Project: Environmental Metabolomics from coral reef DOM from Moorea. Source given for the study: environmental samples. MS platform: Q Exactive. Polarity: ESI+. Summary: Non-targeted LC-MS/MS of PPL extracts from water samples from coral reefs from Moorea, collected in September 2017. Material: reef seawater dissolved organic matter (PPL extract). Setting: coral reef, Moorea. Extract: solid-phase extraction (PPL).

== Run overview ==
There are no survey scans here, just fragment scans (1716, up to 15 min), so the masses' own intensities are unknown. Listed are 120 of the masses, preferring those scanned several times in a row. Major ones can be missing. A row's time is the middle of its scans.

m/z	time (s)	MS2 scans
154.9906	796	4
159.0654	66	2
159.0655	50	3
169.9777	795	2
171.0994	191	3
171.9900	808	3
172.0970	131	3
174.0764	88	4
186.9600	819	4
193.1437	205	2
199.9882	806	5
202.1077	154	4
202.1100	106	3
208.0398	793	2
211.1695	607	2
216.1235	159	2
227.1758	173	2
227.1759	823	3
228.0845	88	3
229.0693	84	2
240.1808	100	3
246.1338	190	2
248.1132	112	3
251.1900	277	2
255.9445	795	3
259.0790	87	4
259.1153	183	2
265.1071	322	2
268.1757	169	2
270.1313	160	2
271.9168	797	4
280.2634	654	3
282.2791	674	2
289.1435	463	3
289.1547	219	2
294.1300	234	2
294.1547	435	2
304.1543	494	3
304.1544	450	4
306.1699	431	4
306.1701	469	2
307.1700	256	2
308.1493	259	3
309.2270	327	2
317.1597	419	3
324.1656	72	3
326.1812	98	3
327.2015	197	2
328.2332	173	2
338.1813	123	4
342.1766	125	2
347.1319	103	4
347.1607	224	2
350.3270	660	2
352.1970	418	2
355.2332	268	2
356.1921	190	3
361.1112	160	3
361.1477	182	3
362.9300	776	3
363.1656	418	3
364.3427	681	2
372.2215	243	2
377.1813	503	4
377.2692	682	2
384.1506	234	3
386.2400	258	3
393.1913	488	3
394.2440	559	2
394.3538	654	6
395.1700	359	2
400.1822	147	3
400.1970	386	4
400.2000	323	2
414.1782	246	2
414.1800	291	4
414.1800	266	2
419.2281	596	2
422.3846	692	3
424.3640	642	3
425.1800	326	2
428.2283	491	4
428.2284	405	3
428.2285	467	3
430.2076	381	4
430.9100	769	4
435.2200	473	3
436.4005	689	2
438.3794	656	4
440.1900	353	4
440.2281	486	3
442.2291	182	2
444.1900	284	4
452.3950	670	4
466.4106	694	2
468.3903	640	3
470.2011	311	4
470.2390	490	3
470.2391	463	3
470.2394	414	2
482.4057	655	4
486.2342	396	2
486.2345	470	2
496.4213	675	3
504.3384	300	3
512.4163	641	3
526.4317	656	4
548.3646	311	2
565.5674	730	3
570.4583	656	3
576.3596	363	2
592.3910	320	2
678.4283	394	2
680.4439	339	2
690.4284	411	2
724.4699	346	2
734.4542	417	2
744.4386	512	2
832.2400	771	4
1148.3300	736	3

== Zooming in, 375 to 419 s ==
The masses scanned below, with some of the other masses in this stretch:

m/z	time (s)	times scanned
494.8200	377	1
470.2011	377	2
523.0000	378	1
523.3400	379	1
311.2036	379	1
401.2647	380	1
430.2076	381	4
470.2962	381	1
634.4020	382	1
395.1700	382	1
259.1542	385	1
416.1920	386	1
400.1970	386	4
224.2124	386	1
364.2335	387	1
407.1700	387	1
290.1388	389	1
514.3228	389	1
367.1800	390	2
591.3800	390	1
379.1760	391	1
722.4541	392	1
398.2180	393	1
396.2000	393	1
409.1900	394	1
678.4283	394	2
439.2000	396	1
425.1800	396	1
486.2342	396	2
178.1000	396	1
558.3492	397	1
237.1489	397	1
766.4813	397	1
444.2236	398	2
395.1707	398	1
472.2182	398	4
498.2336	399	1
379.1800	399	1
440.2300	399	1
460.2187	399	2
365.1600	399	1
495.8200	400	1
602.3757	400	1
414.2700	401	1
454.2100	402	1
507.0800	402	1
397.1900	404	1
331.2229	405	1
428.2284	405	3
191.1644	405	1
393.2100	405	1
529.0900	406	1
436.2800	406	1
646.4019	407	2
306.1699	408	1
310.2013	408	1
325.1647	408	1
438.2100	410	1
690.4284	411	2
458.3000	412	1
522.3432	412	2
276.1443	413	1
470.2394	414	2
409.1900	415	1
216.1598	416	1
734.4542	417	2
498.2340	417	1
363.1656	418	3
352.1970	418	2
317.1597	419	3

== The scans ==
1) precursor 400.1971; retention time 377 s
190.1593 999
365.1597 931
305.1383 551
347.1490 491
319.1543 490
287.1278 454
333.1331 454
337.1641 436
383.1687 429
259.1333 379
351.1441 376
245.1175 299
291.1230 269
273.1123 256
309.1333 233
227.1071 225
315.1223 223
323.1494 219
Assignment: Ion formula C19H30NO8+; adduct and structure open. (p = 1.00).
Peak formulas, by exact mass: 365.1597 C19H25O7+ (H2O + NH3 lost) | 351.1441 C18H23O7+ | 347.1490 C19H23O6+ (2 H2O + NH3 lost) | 337.1641 C18H25O6+ (CH5NO2 lost) | 333.1331 C18H21O6+ | 323.1494 C17H23O6+ (C2H7NO2 lost) | 319.1543 C18H23O5+ | 315.1223 C18H19O5+ | 309.1333 C16H21O6+ (C3H9NO2 lost) | 305.1383 C17H21O5+ | 291.1230 C16H19O5+ | 287.1278 C17H19O4+ | 273.1123 C16H17O4+ | 259.1333 C16H19O3+ | 190.1593 C13H20N+

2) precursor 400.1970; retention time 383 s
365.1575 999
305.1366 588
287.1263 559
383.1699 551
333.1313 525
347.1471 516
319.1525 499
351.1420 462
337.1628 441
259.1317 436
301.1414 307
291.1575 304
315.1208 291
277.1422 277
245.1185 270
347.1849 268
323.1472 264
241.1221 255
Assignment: Ion formula C19H30NO8+; adduct and structure open. This scan alone may not settle the call.

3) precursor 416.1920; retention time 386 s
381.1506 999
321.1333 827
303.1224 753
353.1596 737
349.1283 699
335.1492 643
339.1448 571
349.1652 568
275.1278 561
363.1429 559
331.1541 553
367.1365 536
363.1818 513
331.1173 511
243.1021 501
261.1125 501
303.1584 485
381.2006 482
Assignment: Likely formula C19H26O9 ([M+NH4]+, ion C19H30NO9+). (p = 0.96).
Peak formulas, by exact mass: 353.1596 C18H25O7+ (CH5NO2 lost) | 349.1283 C18H21O7+ | 339.1448 C17H23O7+ (C2H7NO2 lost) | 335.1492 C18H23O6+ | 331.1173 C18H19O6+ | 321.1333 C17H21O6+ | 303.1584 C18H23O4+ | 303.1224 C17H19O5+ | 275.1278 C16H19O4+

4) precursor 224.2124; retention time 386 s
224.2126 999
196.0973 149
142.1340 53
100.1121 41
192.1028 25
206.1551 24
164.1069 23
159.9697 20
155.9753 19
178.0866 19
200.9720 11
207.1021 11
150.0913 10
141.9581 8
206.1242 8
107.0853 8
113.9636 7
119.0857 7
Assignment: Low-mass fragments fit 142.1340 C7H16N3+, 107.0853 C8H11+, 100.1121 C6H14N+.

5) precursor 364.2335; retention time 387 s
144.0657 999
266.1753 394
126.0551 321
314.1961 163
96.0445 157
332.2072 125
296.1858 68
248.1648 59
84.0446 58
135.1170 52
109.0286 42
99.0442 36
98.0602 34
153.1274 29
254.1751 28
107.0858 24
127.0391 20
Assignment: Likely formula C17H33NO7 ([M+H]+, ion C17H34NO7+). (p = 0.98).
Peak formulas, by exact mass: 332.2072 C16H30NO6+ (CH4O lost) | 314.1961 C16H28NO5+ | 296.1858 C16H26NO4+ | 266.1753 C15H24NO3+ | 248.1648 C15H22NO2+ | 144.0657 C6H10NO3+ | 135.1170 C10H15+ | 126.0551 C6H8NO2+ | 109.0286 C6H5O2+ | 96.0445 C5H6NO+ | 84.0446 C4H6NO+

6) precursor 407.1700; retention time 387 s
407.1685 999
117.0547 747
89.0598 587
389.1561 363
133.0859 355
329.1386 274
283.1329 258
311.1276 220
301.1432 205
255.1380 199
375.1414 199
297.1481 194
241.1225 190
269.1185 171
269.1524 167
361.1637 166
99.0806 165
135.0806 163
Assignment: Best ion formula, uncertain: C21H27O8+. (p = 0.84).
Peak formulas, by exact mass: 407.1685 precursor | 361.1637 C20H25O6+ (CH2O2 lost) | 329.1386 C19H21O5+ (C2H6O3 lost) | 311.1276 C19H19O4+ | 301.1432 C18H21O4+ | 297.1481 C19H21O3+ | 283.1329 C18H19O3+ | 269.1185 C17H17O3+ | 255.1380 C17H19O2+ | 241.1225 C16H17O2+ | 135.0806 C9H11O+ | 133.0859 C6H13O3+ | 117.0547 C5H9O3+ | 99.0806 C6H11O+ | 89.0598 C4H9O2+

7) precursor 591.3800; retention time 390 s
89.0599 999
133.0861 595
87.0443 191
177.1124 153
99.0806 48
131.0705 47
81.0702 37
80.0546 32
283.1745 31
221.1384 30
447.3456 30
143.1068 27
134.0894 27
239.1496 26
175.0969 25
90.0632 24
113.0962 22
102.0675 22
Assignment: Likely formula C26H52O13 ([M+NH4]+, ion C26H56NO13+). What was isolated is the M+1 isotope of that ion. (p = 0.83)

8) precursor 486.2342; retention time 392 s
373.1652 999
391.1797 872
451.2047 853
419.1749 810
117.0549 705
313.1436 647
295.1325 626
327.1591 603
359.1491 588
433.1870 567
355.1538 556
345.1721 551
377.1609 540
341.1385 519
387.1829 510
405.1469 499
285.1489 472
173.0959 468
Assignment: Ion formula C23H36NO10+; adduct and structure open. (p = 0.99).
Peak formulas, by exact mass: 433.1870 C23H29O8+ (2 H2O + NH3 lost) | 377.1609 C20H25O7+ | 373.1652 C21H25O6+ | 359.1491 C20H23O6+ | 355.1538 C21H23O5+ | 341.1385 C20H21O5+ | 327.1591 C20H23O4+ | 173.0959 C12H13O+ | 117.0549 C5H9O3+

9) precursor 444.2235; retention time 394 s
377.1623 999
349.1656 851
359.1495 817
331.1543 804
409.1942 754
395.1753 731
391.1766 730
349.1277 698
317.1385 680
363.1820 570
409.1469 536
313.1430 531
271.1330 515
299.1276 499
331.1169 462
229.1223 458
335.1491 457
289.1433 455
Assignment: Likely formula C21H30O9 ([M+NH4]+, ion C21H34NO9+). (p = 0.93).
Peak formulas, by exact mass: 391.1766 C21H27O7+ (2 H2O + NH3 lost) | 359.1495 C20H23O6+ | 349.1656 C19H25O6+ | 349.1277 C18H21O7+ | 335.1491 C18H23O6+ | 331.1543 C19H23O5+ | 331.1169 C18H19O6+ | 317.1385 C18H21O5+ | 313.1430 C19H21O4+ | 299.1276 C18H19O4+ | 229.1223 C15H17O2+

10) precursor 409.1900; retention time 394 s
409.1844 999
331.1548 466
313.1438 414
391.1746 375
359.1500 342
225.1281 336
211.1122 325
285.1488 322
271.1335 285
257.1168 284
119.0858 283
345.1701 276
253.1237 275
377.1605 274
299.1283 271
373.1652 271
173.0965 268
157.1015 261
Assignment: Likely calcium adduct ion: CaC17H36NO5Cl+. (p = 0.80)

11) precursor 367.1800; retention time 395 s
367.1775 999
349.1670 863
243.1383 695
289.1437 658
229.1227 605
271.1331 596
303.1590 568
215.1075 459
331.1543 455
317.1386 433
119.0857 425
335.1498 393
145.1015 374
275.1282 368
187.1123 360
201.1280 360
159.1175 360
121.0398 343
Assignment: Likely calcium adduct ion: CaC18H31O5+. (p = 0.50)

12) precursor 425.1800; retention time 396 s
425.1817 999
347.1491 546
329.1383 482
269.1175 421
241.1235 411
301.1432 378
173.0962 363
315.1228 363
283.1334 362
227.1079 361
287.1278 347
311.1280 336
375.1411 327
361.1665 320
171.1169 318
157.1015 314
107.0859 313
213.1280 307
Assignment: Likely formula C21H28O9 ([M+H]+, ion C21H29O9+). This scan alone may not settle the call. (p = 0.86).
Peak formulas, by exact mass: 425.1817 precursor | 347.1491 C19H23O6+ (C2H6O3 lost) | 329.1383 C19H21O5+ | 315.1228 C18H19O5+ | 311.1280 C19H19O4+ | 301.1432 C18H21O4+ | 287.1278 C17H19O4+ | 283.1334 C18H19O3+ | 241.1235 C16H17O2+ | 227.1079 C15H15O2+ | 213.1280 C15H17O+ | 173.0962 C12H13O+ | 171.1169 C13H15+ | 157.1015 C12H13+ | 107.0859 C8H11+

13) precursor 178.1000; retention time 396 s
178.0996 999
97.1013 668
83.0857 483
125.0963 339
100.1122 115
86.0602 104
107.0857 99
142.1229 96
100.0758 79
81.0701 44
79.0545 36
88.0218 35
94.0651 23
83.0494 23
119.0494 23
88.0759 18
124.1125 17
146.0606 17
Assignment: [M+H]+ of C8H16ClNO; best candidate, uncertain: 8-chlorooctanamide, NC(=O)CCCCCCCCl. (p = 0.64). Likely class: Fatty Acyls.
Ranked candidates for C8H16ClNO [M+H]+: 8-chlorooctanamide, NC(=O)CCCCCCCCl: 64% | none of these: 36%
Peak formulas, by exact mass: 178.0996 precursor | 142.1229 C8H16NO+ (HCl lost) | 100.1122 C6H14N+ (C2H3ClO lost) | 100.0758 C5H10NO+ (C3H7Cl lost) | 97.1013 C7H13+ (CH4ClNO lost) | 86.0602 C4H8NO+ (C4H9Cl lost) | 83.0857 C6H11+ (C2H6ClNO lost) | 81.0701 C6H9+ | 79.0545 C6H7+

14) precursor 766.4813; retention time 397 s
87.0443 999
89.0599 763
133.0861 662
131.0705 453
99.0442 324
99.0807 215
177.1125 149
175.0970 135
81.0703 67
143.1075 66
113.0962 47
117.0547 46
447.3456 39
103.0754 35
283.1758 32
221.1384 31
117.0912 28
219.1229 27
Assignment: Likely formula C34H68O17 ([M+NH4]+, ion C34H72NO17+). (p = 0.90).
Peak formulas, by exact mass: 177.1125 C8H17O4+ | 175.0970 C8H15O4+ | 143.1075 C8H15O2+ | 133.0861 C6H13O3+ | 131.0705 C6H11O3+ | 117.0547 C5H9O3+ | 113.0962 C7H13O+ | 99.0807 C6H11O+ | 99.0442 C5H7O2+ | 89.0599 C4H9O2+ | 87.0443 C4H7O2+ | 81.0703 C6H9+

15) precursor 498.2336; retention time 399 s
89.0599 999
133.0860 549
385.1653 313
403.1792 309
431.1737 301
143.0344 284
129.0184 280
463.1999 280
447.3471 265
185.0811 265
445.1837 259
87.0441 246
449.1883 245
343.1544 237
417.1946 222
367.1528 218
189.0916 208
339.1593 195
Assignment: Best ion formula, uncertain: C24H36NO10+. (p = 0.84).
Peak formulas, by exact mass: 385.1653 C22H25O6+ | 339.1593 C21H23O4+ | 189.0916 C12H13O2+ | 185.0811 C9H13O4+ | 143.0344 C6H7O4+ | 133.0860 C6H13O3+ | 129.0184 C5H5O4+ | 89.0599 C4H9O2+ | 87.0441 C4H7O2+

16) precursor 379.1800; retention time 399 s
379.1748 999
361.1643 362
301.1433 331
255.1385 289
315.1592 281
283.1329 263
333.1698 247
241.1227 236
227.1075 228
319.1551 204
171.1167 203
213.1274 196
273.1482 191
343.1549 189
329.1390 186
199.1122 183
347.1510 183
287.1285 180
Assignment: Likely calcium adduct ion: CaC16H34NO4Cl+. (p = 0.55)

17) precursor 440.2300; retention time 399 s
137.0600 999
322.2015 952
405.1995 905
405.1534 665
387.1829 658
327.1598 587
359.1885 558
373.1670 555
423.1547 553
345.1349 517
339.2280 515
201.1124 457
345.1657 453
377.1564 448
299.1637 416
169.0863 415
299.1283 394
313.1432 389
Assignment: Best ion formula, uncertain: C22H34NO8+. This scan alone may not settle the call.

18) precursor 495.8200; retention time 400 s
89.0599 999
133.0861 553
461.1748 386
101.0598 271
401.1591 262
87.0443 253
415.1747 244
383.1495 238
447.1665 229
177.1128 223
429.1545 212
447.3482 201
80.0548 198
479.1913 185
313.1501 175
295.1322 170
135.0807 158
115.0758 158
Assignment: Low-mass fragments fit 135.0807 C9H11O+, 133.0861 C6H13O3+, 115.0758 C6H11O2+, 101.0598 C5H9O2+, 89.0599 C4H9O2+, 87.0443 C4H7O2+. Often a marker: 133.0861 (polyethylene glycol unit), 89.0599 (polyethylene glycol unit); isomers are possible.

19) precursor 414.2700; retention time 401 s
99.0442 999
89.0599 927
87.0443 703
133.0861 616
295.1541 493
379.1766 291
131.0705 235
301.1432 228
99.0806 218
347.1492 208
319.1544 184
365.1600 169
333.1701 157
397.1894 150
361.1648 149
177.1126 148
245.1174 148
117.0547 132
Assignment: Best ion formula, uncertain: C18H40NO9+. (p = 0.67).
Peak formulas, by exact mass: 177.1126 C8H17O4+ | 133.0861 C6H13O3+ | 131.0705 C6H11O3+ | 117.0547 C5H9O3+ | 99.0806 C6H11O+ | 99.0442 C5H7O2+ | 89.0599 C4H9O2+ | 87.0443 C4H7O2+

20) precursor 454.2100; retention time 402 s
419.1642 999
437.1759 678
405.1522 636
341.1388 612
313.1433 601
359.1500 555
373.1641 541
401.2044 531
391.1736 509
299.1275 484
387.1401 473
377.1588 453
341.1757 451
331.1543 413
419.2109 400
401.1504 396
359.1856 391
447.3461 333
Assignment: Ion formula C22H32NO9+; adduct and structure open. (p = 1.00).
Peak formulas, by exact mass: 401.2044 C19H31NO8+• | 377.1588 C20H25O7+ (C2H7NO2 lost) | 373.1641 C21H25O6+ | 359.1856 C21H27O5+ (CH5NO4 lost) | 359.1500 C20H23O6+ | 341.1757 C21H25O4+ | 341.1388 C20H21O5+ | 331.1543 C19H23O5+ | 313.1433 C19H21O4+

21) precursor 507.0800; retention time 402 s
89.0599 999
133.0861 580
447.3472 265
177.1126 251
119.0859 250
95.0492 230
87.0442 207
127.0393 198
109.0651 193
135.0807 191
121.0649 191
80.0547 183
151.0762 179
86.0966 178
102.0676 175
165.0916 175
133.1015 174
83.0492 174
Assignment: Low-mass fragments fit 165.0916 C10H13O2+, 135.0807 C9H11O+, 133.1015 C10H13+, 133.0861 C6H13O3+, 127.0393 C6H7O3+, 121.0649 C8H9O+, 119.0859 C9H11+, 109.0651 C7H9O+, 95.0492 C6H7O+, 89.0599 C4H9O2+, 87.0442 C4H7O2+, 86.0966 C5H12N+, 83.0492 C5H7O+. Often a marker: 133.0861 (polyethylene glycol unit), 89.0599 (polyethylene glycol unit), 86.0966 (leucine or isoleucine immonium); isomers are possible.

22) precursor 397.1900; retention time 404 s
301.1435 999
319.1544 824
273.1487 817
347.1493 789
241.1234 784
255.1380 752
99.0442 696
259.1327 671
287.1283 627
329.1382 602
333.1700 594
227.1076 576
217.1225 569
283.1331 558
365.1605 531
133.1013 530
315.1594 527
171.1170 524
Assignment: Likely calcium adduct ion: CaC16H36NO5Cl+. (p = 0.63)

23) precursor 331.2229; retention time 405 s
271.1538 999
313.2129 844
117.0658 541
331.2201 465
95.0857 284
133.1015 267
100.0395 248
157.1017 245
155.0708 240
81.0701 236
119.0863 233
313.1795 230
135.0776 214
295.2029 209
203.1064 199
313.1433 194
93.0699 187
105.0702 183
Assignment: Likely formula C16H30N2O5 ([M+H]+, ion C16H31N2O5+). This scan alone may not settle the call. (p = 0.83).
Peak formulas, by exact mass: 331.2201 precursor | 313.2129 C16H29N2O4+ (H2O lost) | 295.2029 C16H27N2O3+ (2 H2O lost) | 271.1538 C14H23O5+ (C2H8N2 lost) | 203.1064 C13H15O2+ | 157.1017 C12H13+ | 155.0708 C8H11O3+ | 135.0776 C4H11N2O3+ | 133.1015 C10H13+ | 119.0863 C9H11+ | 117.0658 C4H9N2O2+ | 105.0702 C8H9+ | 100.0395 C4H6NO2+ | 95.0857 C7H11+ | 93.0699 C7H9+ | 81.0701 C6H9+

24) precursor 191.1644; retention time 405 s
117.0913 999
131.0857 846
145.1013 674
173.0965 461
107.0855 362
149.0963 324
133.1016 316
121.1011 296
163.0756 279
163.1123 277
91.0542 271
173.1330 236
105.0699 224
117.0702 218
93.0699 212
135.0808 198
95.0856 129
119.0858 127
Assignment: Likely formula C10H22O3 ([M+H]+, ion C10H23O3+).

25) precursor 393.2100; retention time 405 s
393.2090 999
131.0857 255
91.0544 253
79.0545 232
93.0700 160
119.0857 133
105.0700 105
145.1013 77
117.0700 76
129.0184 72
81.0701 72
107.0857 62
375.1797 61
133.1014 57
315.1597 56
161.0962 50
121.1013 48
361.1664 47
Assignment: Candidate ion formulas, none certain: C22H33O4S+ 0.68; C16H34NaO9+ 0.19. Under C22H33O4S+: peaks explained: 315.1597 C19H23O4+, 161.0962 C11H13O+, 145.1013 C11H13+, 133.1014 C10H13+, 131.0857 C10H11+, 129.0184 C5H5O4+, 121.1013 C9H13+, 119.0857 C9H11+, 117.0700 C9H9+, 107.0857 C8H11+, 105.0700 C8H9+, 93.0700 C7H9+, 91.0544 C7H7+, 81.0701 C6H9+, 79.0545 C6H7+.

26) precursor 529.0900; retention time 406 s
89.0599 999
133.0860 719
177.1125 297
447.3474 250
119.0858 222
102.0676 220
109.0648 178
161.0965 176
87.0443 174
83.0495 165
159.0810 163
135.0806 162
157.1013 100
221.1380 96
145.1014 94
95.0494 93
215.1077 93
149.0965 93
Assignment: Best ion formula, uncertain: C27H22KO9+. (p = 0.56).
Peak formulas, by exact mass: 215.1077 C14H15O2+ | 161.0965 C11H13O+ | 159.0810 C11H11O+ | 157.1013 C12H13+ | 149.0965 C10H13O+ | 145.1014 C11H13+ | 135.0806 C9H11O+ | 119.0858 C9H11+ | 109.0648 C7H9O+ | 95.0494 C6H7O+ | 89.0599 C4H9O2+ | 87.0443 C4H7O2+ | 83.0495 C5H7O+

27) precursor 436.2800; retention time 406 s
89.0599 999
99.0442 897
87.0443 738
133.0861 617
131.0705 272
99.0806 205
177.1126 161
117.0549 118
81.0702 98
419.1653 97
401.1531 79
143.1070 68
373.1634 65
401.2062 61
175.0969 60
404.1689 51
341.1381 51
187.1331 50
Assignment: Best ion formula, uncertain: C23H38N3O5+. This scan alone may not settle the call. (p = 0.50).
Peak formulas, by exact mass: 187.1331 C10H19O3+ | 175.0969 C8H15O4+ | 143.1070 C8H15O2+ | 131.0705 C6H11O3+ | 117.0549 C5H9O3+ | 99.0806 C6H11O+ | 99.0442 C5H7O2+ | 87.0443 C4H7O2+ | 81.0702 C6H9+

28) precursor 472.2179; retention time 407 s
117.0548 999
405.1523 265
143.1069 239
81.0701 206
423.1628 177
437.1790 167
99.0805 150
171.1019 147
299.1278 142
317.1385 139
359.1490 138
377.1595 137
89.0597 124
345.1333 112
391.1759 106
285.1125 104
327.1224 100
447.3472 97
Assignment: Likely formula C22H30O10 ([M+NH4]+, ion C22H34NO10+). (p = 0.90).
Peak formulas, by exact mass: 391.1759 C21H27O7+ | 377.1595 C20H25O7+ | 359.1490 C20H23O6+ | 345.1333 C19H21O6+ | 327.1224 C19H19O5+ | 171.1019 C9H15O3+ | 143.1069 C8H15O2+ | 117.0548 C5H9O3+ | 99.0805 C6H11O+ | 89.0597 C4H9O2+ | 81.0701 C6H9+

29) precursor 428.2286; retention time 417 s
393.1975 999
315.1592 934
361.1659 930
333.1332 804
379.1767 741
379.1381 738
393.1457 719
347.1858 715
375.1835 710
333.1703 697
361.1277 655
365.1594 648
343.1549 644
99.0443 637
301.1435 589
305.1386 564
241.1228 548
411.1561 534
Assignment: Likely formula C21H30O8 ([M+NH4]+, ion C21H34NO8+). This scan alone may not settle the call. (p = 0.91).
Peak formulas, by exact mass: 379.1767 C20H27O7+ | 365.1594 C19H25O7+ | 361.1659 C20H25O6+ | 347.1858 C20H27O5+ | 343.1549 C20H23O5+ | 333.1703 C19H25O5+ | 333.1332 C18H21O6+ | 315.1592 C19H23O4+ | 301.1435 C18H21O4+ | 99.0443 C5H7O2+

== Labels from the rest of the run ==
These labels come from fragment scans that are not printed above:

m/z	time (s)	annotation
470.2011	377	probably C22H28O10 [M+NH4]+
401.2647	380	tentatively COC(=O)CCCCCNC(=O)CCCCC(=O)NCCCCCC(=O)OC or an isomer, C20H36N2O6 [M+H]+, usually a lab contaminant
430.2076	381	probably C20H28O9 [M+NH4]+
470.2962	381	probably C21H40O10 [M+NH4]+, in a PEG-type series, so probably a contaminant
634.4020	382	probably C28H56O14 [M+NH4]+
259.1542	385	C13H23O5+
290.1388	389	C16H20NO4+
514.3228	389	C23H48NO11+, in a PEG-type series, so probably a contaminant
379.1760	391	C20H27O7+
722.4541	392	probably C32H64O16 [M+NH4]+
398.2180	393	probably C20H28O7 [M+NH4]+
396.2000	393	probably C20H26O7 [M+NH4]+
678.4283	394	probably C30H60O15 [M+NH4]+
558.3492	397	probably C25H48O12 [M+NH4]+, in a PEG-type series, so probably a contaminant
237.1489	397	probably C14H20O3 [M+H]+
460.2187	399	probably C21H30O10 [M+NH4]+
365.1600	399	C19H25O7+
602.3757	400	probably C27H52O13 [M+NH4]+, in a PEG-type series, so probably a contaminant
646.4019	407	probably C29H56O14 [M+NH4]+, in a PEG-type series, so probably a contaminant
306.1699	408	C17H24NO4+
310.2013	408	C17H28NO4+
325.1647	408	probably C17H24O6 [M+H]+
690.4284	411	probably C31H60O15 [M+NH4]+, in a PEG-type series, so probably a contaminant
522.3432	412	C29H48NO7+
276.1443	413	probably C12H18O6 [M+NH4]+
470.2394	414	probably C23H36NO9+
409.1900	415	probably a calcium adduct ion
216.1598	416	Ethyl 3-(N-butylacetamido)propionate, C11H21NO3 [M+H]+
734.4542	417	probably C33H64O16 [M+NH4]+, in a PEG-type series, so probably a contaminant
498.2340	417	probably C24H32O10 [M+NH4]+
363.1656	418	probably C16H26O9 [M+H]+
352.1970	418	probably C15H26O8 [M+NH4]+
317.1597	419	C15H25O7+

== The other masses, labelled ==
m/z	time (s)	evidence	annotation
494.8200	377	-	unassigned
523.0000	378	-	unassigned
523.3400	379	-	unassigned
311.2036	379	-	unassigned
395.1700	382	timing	probably [M+H-H2O]+ of the molecule that gives 430.2076 (C20H28O9)
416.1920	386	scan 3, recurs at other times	probably C19H26O9 [M+NH4]+ (perhaps background, or a peak's tail)
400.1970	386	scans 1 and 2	C19H30NO8+
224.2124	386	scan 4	unassigned
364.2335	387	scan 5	probably C17H33NO7 [M+H]+
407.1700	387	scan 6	tentatively C21H27O8+
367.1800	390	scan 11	probably a calcium adduct ion
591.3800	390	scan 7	perhaps an isotope peak of C26H56NO13+
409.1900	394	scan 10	probably a calcium adduct ion
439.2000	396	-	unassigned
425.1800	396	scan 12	probably C21H28O9 [M+H]+
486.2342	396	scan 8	C23H36NO10+
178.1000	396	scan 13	tentatively 8-chlorooctanamide, C8H16ClNO [M+H]+
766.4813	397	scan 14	probably C34H68O17 [M+NH4]+
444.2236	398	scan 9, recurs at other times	probably C21H30O9 [M+NH4]+ (perhaps background, or a peak's tail)
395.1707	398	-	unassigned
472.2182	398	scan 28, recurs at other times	probably C22H30O10 [M+NH4]+ (perhaps background, or a peak's tail)
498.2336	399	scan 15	tentatively C24H36NO10+
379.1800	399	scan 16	probably a calcium adduct ion
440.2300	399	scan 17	tentatively C22H34NO8+
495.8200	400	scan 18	unassigned
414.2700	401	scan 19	tentatively C18H40NO9+
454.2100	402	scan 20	C22H32NO9+
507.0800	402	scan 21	unassigned
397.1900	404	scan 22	probably a calcium adduct ion
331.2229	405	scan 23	probably C16H30N2O5 [M+H]+
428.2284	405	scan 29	probably C21H30O8 [M+NH4]+
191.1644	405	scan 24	probably C10H22O3 [M+H]+
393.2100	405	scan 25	unassigned
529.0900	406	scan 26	tentatively C27H22KO9+
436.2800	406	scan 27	tentatively C23H38N3O5+
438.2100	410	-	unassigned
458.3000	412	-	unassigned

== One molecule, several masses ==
- At 381 s, 2 masses probably come from one molecule, C20H28O9: 430.2076 [M+NH4]+ and 395.1700 [M+H-H2O]+.